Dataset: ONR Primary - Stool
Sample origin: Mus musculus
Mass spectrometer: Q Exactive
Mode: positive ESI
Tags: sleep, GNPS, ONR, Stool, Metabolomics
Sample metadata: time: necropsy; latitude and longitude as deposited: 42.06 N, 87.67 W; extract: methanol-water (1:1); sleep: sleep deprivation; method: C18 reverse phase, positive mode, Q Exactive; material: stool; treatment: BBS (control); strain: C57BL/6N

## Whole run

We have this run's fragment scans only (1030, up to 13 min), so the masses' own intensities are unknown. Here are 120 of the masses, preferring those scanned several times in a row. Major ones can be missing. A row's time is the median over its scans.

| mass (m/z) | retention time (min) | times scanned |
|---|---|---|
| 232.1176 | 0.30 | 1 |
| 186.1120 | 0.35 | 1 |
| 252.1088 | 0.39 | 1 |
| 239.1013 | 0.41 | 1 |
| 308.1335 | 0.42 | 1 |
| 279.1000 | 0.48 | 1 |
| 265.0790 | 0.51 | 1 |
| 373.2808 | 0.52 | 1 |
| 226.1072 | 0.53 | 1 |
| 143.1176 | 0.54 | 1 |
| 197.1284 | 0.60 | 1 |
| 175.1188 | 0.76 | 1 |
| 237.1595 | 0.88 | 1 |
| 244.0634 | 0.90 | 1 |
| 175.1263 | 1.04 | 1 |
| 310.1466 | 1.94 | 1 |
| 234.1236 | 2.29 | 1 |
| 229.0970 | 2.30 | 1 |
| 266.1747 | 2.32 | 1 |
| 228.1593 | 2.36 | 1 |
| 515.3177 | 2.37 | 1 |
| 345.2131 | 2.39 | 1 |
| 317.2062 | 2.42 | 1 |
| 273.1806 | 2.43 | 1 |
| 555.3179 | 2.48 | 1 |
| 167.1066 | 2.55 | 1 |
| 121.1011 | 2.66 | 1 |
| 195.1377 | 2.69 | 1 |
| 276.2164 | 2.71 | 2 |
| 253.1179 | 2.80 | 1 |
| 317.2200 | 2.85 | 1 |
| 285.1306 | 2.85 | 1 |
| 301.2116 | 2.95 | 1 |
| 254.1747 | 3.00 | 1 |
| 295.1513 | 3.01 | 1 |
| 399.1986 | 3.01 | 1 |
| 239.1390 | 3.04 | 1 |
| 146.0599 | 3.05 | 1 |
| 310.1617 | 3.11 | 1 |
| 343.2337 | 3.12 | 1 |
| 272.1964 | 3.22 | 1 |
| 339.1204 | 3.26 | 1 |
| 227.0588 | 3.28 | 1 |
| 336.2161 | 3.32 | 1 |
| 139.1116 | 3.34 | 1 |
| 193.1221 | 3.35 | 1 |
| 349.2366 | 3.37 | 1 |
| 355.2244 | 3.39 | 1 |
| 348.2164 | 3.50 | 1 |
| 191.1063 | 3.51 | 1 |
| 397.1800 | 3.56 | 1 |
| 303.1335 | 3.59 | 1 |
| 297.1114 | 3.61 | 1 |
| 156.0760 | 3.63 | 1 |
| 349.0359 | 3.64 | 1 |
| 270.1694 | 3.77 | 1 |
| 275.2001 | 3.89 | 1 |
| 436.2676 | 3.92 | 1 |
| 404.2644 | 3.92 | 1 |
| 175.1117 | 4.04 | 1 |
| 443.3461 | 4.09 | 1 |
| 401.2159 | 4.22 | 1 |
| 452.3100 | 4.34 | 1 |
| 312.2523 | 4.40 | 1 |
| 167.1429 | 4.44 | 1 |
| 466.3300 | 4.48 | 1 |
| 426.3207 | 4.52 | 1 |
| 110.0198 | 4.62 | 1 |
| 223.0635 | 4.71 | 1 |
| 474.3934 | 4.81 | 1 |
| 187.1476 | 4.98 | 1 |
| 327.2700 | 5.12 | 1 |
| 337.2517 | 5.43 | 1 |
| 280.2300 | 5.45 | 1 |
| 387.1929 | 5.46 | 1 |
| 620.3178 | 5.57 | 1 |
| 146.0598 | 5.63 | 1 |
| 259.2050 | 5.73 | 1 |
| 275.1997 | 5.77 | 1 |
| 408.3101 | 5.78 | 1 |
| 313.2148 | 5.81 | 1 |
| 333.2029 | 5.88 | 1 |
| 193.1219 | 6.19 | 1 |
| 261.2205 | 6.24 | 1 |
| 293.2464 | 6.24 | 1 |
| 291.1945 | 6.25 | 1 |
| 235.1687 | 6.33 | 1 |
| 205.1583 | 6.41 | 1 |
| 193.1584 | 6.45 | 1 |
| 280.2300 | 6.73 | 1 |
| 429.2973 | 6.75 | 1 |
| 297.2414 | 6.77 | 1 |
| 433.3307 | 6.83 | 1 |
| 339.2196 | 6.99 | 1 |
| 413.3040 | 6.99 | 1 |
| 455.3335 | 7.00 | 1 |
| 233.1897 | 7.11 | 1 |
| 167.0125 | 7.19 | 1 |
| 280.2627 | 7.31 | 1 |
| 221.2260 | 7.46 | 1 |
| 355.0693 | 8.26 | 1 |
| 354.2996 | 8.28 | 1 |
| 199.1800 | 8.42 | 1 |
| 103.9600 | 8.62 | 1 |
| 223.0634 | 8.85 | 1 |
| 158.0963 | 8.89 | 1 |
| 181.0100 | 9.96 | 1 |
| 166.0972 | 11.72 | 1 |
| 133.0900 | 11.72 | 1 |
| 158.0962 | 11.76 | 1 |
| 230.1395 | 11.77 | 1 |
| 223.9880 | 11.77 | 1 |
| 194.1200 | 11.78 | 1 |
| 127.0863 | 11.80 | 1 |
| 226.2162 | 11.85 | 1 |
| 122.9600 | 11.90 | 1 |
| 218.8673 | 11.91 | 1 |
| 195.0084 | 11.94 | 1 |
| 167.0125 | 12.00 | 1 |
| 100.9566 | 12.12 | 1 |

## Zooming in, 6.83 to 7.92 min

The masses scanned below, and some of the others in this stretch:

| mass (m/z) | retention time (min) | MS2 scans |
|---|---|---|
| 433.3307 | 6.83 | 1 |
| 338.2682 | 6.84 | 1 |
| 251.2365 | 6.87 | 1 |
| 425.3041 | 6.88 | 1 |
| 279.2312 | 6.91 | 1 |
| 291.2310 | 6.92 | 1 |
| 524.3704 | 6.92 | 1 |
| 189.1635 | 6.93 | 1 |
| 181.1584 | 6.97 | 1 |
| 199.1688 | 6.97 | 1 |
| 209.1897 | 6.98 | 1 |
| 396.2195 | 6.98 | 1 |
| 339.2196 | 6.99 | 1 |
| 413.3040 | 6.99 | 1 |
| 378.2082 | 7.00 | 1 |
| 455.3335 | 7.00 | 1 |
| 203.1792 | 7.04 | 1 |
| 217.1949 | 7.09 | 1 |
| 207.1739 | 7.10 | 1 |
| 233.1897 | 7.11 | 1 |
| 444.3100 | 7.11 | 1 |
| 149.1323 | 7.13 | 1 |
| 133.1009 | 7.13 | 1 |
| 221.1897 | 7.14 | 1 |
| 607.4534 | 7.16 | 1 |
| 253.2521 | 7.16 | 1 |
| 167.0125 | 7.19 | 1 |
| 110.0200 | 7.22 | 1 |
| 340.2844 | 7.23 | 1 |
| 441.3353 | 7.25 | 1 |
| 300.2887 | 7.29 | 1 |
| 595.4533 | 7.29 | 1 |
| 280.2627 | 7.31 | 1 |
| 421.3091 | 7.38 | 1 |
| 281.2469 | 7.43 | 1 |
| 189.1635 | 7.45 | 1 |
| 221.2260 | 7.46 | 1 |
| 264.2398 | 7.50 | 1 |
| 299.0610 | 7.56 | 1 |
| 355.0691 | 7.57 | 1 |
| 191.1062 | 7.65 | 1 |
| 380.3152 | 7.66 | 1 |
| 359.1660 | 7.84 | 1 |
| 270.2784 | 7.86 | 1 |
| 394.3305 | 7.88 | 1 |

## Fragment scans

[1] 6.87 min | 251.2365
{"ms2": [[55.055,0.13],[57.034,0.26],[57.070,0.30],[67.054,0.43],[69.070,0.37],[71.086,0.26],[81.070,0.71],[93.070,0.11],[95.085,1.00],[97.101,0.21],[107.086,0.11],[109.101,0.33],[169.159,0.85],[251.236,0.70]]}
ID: Ion formula C17H31O+; adduct and structure open. Class: Organooxygen compounds.
Fragment ions: 55.055: C4H7+; 57.034: C3H5O+; 57.070: C4H9+; 67.054: C5H7+; 69.070: C5H9+; 71.086: C5H11+; 81.070: C6H9+; 93.070: C7H9+; 95.085: C7H11+; 97.101: C7H13+; 107.086: C8H11+; 109.101: C8H13+; 169.159: C11H21O+ (loss of C6H10); 251.236: precursor

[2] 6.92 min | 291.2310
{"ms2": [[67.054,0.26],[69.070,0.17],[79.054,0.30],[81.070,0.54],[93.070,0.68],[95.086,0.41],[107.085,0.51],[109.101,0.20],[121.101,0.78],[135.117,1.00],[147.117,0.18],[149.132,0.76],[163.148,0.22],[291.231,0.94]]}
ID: Ion formula C19H31O2+; adduct and structure open. Class: Fatty Acyls.
Fragment ions: 67.054: C5H7+; 69.070: C5H9+; 79.054: C6H7+; 81.070: C6H9+; 93.070: C7H9+; 95.086: C7H11+; 107.085: C8H11+; 109.101: C8H13+; 121.101: C9H13+; 135.117: C10H15+; 147.117: C11H15+; 149.132: C11H17+; 163.148: C12H19+; 291.231: precursor

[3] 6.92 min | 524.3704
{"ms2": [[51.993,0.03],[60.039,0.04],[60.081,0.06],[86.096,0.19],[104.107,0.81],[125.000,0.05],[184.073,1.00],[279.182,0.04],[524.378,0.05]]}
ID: Lipid: LPC 18:0 (C26H54NO7P, [M+H]+).
Fragment ions: 60.081: C3H10N+; 86.096: C5H12N+; 104.107: C5H14NO+; 125.000: C2H6O4P+; 184.073: C5H15NO4P+

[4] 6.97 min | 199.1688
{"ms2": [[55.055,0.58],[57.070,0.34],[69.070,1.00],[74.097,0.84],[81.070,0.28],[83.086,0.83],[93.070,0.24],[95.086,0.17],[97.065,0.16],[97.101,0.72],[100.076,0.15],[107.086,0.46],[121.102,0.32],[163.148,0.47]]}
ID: Ion formula C12H23O2+; adduct and structure open.
Fragment ions: 55.055: C4H7+; 57.070: C4H9+; 69.070: C5H9+; 81.070: C6H9+; 83.086: C6H11+; 93.070: C7H9+; 95.086: C7H11+; 97.065: C6H9O+; 97.101: C7H13+; 107.086: C8H11+; 121.102: C9H13+; 163.148: C12H19+ (loss of 2 H2O)

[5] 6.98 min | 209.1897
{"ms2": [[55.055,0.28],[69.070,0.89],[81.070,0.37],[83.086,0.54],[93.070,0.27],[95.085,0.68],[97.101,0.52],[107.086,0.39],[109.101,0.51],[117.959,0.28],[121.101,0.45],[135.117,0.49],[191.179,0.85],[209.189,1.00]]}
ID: Ion formula C14H25O+; adduct and structure open. Class: Fatty Acyls.
Fragment ions: 55.055: C4H7+; 69.070: C5H9+; 81.070: C6H9+; 83.086: C6H11+; 93.070: C7H9+; 95.085: C7H11+; 97.101: C7H13+; 107.086: C8H11+; 109.101: C8H13+; 121.101: C9H13+ (loss of C5H12O); 135.117: C10H15+ (loss of C4H10O); 191.179: C14H23+ (loss of H2O); 209.189: precursor

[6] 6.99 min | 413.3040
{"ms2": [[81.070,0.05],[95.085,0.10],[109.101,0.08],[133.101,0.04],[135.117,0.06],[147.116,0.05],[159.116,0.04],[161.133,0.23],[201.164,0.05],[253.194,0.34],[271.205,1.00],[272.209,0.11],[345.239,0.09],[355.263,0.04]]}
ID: Ion formula C27H41O3+; adduct and structure open.
Fragment ions: 81.070: C6H9+; 95.085: C7H11+; 109.101: C8H13+; 135.117: C10H15+; 147.116: C11H15+; 161.133: C12H17+; 201.164: C15H21+; 253.194: C19H25+; 271.205: C19H27O+; 355.263: C24H35O2+ (loss of C3H6O)
Ranked candidates for C27H40O3 [M+H]+: 0.07 C=C1CCC2(OC1)OC1CC3C4CC=C5CCCC(O)C5(C)C4CCC3(C)C1C2C; 0.06 C=C1CCC2(OC1)OC1CC3C4CCC5CC(=O)CCC5(C)C4CCC3(C)C1C2C (in silico); 0.03 C=C1CCC2(OC1)OC1CC3C4CC(=O)C5CCCCC5(C)C4CCC3(C)C1C2C; 0.84 none of these

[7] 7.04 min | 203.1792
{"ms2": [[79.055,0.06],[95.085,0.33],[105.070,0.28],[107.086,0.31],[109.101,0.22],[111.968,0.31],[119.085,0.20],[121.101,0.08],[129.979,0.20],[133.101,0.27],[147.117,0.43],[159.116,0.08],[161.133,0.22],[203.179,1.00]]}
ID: Ion formula C15H23+; adduct and structure open.
Fragment ions: 79.055: C6H7+; 95.085: C7H11+; 105.070: C8H9+ (loss of C7H14); 107.086: C8H11+ (loss of C7H12); 109.101: C8H13+ (loss of C7H10); 119.085: C9H11+ (loss of C6H12); 121.101: C9H13+ (loss of C6H10); 133.101: C10H13+ (loss of C5H10); 147.117: C11H15+ (loss of C4H8); 159.116: C12H15+ (loss of C3H8); 161.133: C12H17+ (loss of C3H6); 203.179: precursor

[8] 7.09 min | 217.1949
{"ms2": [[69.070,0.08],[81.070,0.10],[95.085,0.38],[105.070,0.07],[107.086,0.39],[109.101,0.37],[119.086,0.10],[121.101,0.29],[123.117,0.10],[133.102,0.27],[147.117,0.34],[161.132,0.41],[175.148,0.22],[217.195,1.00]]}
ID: Ion formula C16H25+; adduct and structure open.
Fragment ions: 69.070: C5H9+; 81.070: C6H9+; 95.085: C7H11+; 105.070: C8H9+; 107.086: C8H11+; 109.101: C8H13+; 119.086: C9H11+ (loss of C7H14); 121.101: C9H13+ (loss of C7H12); 123.117: C9H15+ (loss of C7H10); 133.102: C10H13+ (loss of C6H12); 147.117: C11H15+ (loss of C5H10); 161.132: C12H17+ (loss of C4H8); 175.148: C13H19+ (loss of C3H6); 217.195: precursor

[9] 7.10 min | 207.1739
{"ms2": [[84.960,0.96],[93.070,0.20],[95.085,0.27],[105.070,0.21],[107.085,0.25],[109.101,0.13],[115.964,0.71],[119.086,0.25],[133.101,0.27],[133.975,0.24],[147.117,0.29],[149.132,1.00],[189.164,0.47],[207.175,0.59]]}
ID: Ion formula C14H23O+; adduct and structure open.
Fragment ions: 93.070: C7H9+; 95.085: C7H11+; 105.070: C8H9+; 107.085: C8H11+; 109.101: C8H13+ (loss of C6H10O); 119.086: C9H11+ (loss of C5H12O); 133.101: C10H13+ (loss of C4H10O); 147.117: C11H15+ (loss of C3H8O); 149.132: C11H17+ (loss of C3H6O); 189.164: C14H21+ (loss of H2O); 207.175: precursor

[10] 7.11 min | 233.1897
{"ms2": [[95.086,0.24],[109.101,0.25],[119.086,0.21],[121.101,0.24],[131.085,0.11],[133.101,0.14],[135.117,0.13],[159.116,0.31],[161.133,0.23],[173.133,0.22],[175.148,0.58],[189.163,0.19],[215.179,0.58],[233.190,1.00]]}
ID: Ion formula C16H25O+; adduct and structure open.
Fragment ions: 95.086: C7H11+; 109.101: C8H13+; 119.086: C9H11+; 121.101: C9H13+; 131.085: C10H11+; 133.101: C10H13+; 135.117: C10H15+ (loss of C6H10O); 159.116: C12H15+ (loss of C4H10O); 161.133: C12H17+ (loss of C4H8O); 173.133: C13H17+ (loss of C3H8O); 175.148: C13H19+ (loss of C3H6O); 189.163: C14H21+ (loss of C2H4O); 215.179: C16H23+ (loss of H2O); 233.190: precursor

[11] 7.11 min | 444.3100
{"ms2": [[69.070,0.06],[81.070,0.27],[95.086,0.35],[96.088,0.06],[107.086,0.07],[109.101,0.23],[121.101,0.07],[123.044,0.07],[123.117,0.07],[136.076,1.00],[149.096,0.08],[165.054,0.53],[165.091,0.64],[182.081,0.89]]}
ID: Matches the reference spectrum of FA 18:2 amide of tyrosine: C27H41NO4, ion [M+H]+. Class: N-acyl amide.
Fragment ions: 69.070: C5H9+; 81.070: C6H9+; 95.086: C7H11+; 107.086: C8H11+; 109.101: C8H13+; 121.101: C9H13+; 123.044: C7H7O2+; 123.117: C9H15+; 136.076: C8H10NO+; 149.096: C10H13O+; 165.054: C9H9O3+; 165.091: C10H13O2+; 182.081: C9H12NO3+

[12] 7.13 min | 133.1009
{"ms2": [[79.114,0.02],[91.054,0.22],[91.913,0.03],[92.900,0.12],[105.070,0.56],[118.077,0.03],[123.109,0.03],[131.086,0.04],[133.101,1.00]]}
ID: Ion formula C10H13+; adduct and structure open.
Fragment ions: 91.054: C7H7+ (loss of C3H6); 105.070: C8H9+ (loss of C2H4); 133.101: precursor

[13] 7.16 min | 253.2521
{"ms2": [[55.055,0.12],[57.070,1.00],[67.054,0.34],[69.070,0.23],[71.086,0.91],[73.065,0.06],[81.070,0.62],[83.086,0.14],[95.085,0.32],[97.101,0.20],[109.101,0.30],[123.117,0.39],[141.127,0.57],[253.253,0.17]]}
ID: Ion formula C17H33O+; adduct and structure open. Class: Fatty Acyls.
Fragment ions: 55.055: C4H7+; 57.070: C4H9+; 67.054: C5H7+; 69.070: C5H9+; 71.086: C5H11+; 73.065: C4H9O+; 81.070: C6H9+; 83.086: C6H11+; 95.085: C7H11+; 97.101: C7H13+; 109.101: C8H13+; 123.117: C9H15+; 141.127: C9H17O+; 253.253: precursor

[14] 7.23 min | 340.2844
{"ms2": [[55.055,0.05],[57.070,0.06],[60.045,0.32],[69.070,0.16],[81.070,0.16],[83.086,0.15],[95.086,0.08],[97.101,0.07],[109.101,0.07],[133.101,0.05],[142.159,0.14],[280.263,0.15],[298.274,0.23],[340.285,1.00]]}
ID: Ion formula C20H38NO3+; adduct and structure open.
Fragment ions: 55.055: C4H7+; 57.070: C4H9+; 60.045: C2H6NO+; 69.070: C5H9+; 81.070: C6H9+; 83.086: C6H11+; 95.086: C7H11+; 97.101: C7H13+; 109.101: C8H13+; 133.101: C10H13+; 142.159: C9H20N+; 280.263: C18H34NO+ (loss of C2H4O2); 298.274: C18H36NO2+ (loss of C2H2O); 340.285: precursor

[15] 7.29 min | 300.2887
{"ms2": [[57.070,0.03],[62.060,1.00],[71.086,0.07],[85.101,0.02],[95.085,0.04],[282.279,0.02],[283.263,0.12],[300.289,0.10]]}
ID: C18H37NO2, seen as [M+H]+. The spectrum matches Palmitoylethanolamide, CCCCCCCCCCCCCCCC(=O)NCCO (MSI level 2). Shorthand NAE 16:0. Chain, branch and double-bond positions are not determined. (Organic acids and derivatives > Carboximidic acids and derivatives).
Fragment ions: 57.070: C4H9+; 62.060: C2H8NO+; 71.086: C5H11+; 85.101: C6H13+; 95.085: C7H11+; 282.279: C18H36NO+ (loss of H2O); 283.263: C18H35O2+ (loss of NH3); 300.289: precursor

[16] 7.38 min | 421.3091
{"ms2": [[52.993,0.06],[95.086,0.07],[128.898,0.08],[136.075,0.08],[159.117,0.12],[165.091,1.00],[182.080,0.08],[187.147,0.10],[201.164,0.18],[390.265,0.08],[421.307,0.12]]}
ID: Ion formula C29H41O2+; adduct and structure open.
Fragment ions: 95.086: C7H11+; 159.117: C12H15+; 165.091: C10H13O2+; 201.164: C15H21+; 421.307: precursor
Ranked candidates: 0.19 CC(C)=CCCC(C)=CC=CC(C)=CC=CC1(C)CCc2c(C)c(O)c(C)c(C)c2O1 as [M+H]+; 0.08 COc1cc(C)c(OC)c(CC=C(C)CC(O)C=C(C)CCC=C(C)C(O)CC=C(C)C)c1 as [M+H-2H2O]+ (in silico); 0.73 none of these

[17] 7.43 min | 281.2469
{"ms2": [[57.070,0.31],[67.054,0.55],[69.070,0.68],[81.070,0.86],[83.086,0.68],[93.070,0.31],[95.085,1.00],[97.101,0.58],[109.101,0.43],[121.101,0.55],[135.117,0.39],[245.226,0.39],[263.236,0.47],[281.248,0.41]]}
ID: Ion formula C18H33O2+; adduct and structure open. Class: Fatty Acyls.
Fragment ions: 57.070: C4H9+; 67.054: C5H7+; 69.070: C5H9+; 81.070: C6H9+; 83.086: C6H11+; 93.070: C7H9+; 95.085: C7H11+; 97.101: C7H13+; 109.101: C8H13+; 121.101: C9H13+; 135.117: C10H15+; 245.226: C18H29+ (loss of 2 H2O); 263.236: C18H31O+ (loss of H2O); 281.248: precursor

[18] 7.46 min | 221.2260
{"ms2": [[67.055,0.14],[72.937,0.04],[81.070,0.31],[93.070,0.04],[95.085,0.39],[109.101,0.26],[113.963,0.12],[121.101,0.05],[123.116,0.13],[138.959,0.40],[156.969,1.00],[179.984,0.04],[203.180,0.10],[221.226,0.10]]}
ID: Ion formula C16H29+; adduct and structure open. This scan alone may not settle the call. Much of the strong signal is not assigned to this ion.

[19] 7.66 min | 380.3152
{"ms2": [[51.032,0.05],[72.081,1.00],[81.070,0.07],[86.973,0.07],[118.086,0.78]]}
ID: Likely the lipid FA 18:2 amide of norvaline (C23H41NO3, [M+H]+).
Fragment ions: 72.081: C4H10N+; 81.070: C6H9+; 118.086: C5H12NO2+

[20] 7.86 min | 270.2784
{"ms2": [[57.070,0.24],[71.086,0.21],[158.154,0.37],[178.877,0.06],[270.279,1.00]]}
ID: Likely formula C17H35NO ([M+H]+, ion C17H36NO+).
Fragment ions: 57.070: C4H9+; 71.086: C5H11+; 158.154: C9H20NO+; 270.279: precursor
Ranked candidates for C17H35NO [M+H]+: 0.28 N,N-bis(2-ethylhexyl)formamide, CCCCC(CC)CN(C=O)CC(CC)CCCC; 0.06 N,N-dioctylformamide, CCCCCCCCN(C=O)CCCCCCCC; 0.04 N-octylnonanamide, CCCCCCCCNC(=O)CCCCCCCC; 0.62 none of these

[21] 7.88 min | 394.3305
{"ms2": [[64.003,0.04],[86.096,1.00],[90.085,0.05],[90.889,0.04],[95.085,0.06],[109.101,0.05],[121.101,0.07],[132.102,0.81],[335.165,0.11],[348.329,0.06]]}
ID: FA 18:2 amide of leucine, C24H43NO3, [M+H]+ (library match). Compound class: N-acyl amide.
Fragment ions: 86.096: C5H12N+; 95.085: C7H11+; 109.101: C8H13+; 132.102: C6H14NO2+

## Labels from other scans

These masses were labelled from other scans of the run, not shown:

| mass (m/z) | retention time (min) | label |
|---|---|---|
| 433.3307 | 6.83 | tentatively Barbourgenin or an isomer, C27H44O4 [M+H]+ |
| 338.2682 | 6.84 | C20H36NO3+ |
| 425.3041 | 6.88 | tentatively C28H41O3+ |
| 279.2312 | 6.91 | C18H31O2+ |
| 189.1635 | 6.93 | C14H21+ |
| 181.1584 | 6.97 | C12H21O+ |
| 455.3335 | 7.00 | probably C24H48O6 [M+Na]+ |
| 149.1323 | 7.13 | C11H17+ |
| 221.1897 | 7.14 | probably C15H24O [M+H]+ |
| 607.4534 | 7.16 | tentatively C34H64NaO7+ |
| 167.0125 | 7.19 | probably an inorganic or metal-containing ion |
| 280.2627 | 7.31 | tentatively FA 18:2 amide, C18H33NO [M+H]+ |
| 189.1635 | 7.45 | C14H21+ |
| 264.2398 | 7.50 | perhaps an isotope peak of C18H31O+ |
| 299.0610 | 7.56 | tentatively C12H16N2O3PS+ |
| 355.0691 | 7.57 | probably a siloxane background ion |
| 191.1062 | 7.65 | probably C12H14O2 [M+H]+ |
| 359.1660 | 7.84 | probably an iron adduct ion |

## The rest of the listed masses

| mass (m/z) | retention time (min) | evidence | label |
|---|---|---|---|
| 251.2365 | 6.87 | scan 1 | C17H31O+ |
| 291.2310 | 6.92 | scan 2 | C19H31O2+ |
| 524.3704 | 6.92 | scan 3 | LPC 18:0, C26H54NO7P [M+H]+ |
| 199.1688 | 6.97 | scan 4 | C12H23O2+ |
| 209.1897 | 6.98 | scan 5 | C14H25O+ |
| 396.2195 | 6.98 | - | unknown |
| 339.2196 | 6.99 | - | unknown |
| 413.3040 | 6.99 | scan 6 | C27H41O3+ |
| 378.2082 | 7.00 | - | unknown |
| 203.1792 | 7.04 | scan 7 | C15H23+ |
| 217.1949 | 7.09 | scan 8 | C16H25+ |
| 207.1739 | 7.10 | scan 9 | C14H23O+ |
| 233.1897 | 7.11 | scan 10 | C16H25O+ |
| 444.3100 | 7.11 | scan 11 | putatively FA 18:2 amide of tyrosine, C27H41NO4 [M+H]+ |
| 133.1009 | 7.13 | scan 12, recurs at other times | C10H13+ (perhaps background, or a peak's tail) |
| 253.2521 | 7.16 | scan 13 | C17H33O+ |
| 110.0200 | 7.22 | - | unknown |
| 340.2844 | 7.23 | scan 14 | C20H38NO3+ |
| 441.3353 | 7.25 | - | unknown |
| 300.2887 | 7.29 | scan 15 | putatively Palmitoylethanolamide or an isomer, C18H37NO2 [M+H]+ |
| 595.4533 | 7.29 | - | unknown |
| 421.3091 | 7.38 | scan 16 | C29H41O2+ |
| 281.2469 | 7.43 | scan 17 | C18H33O2+ |
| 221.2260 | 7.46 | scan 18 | probably C16H29+ (the spectrum may be mixed) |
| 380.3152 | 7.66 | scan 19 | likely FA 18:2 amide of norvaline, C23H41NO3 [M+H]+ |
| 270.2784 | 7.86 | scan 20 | probably C17H35NO [M+H]+ |
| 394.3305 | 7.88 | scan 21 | putatively FA 18:2 amide of leucine, C24H43NO3 [M+H]+ |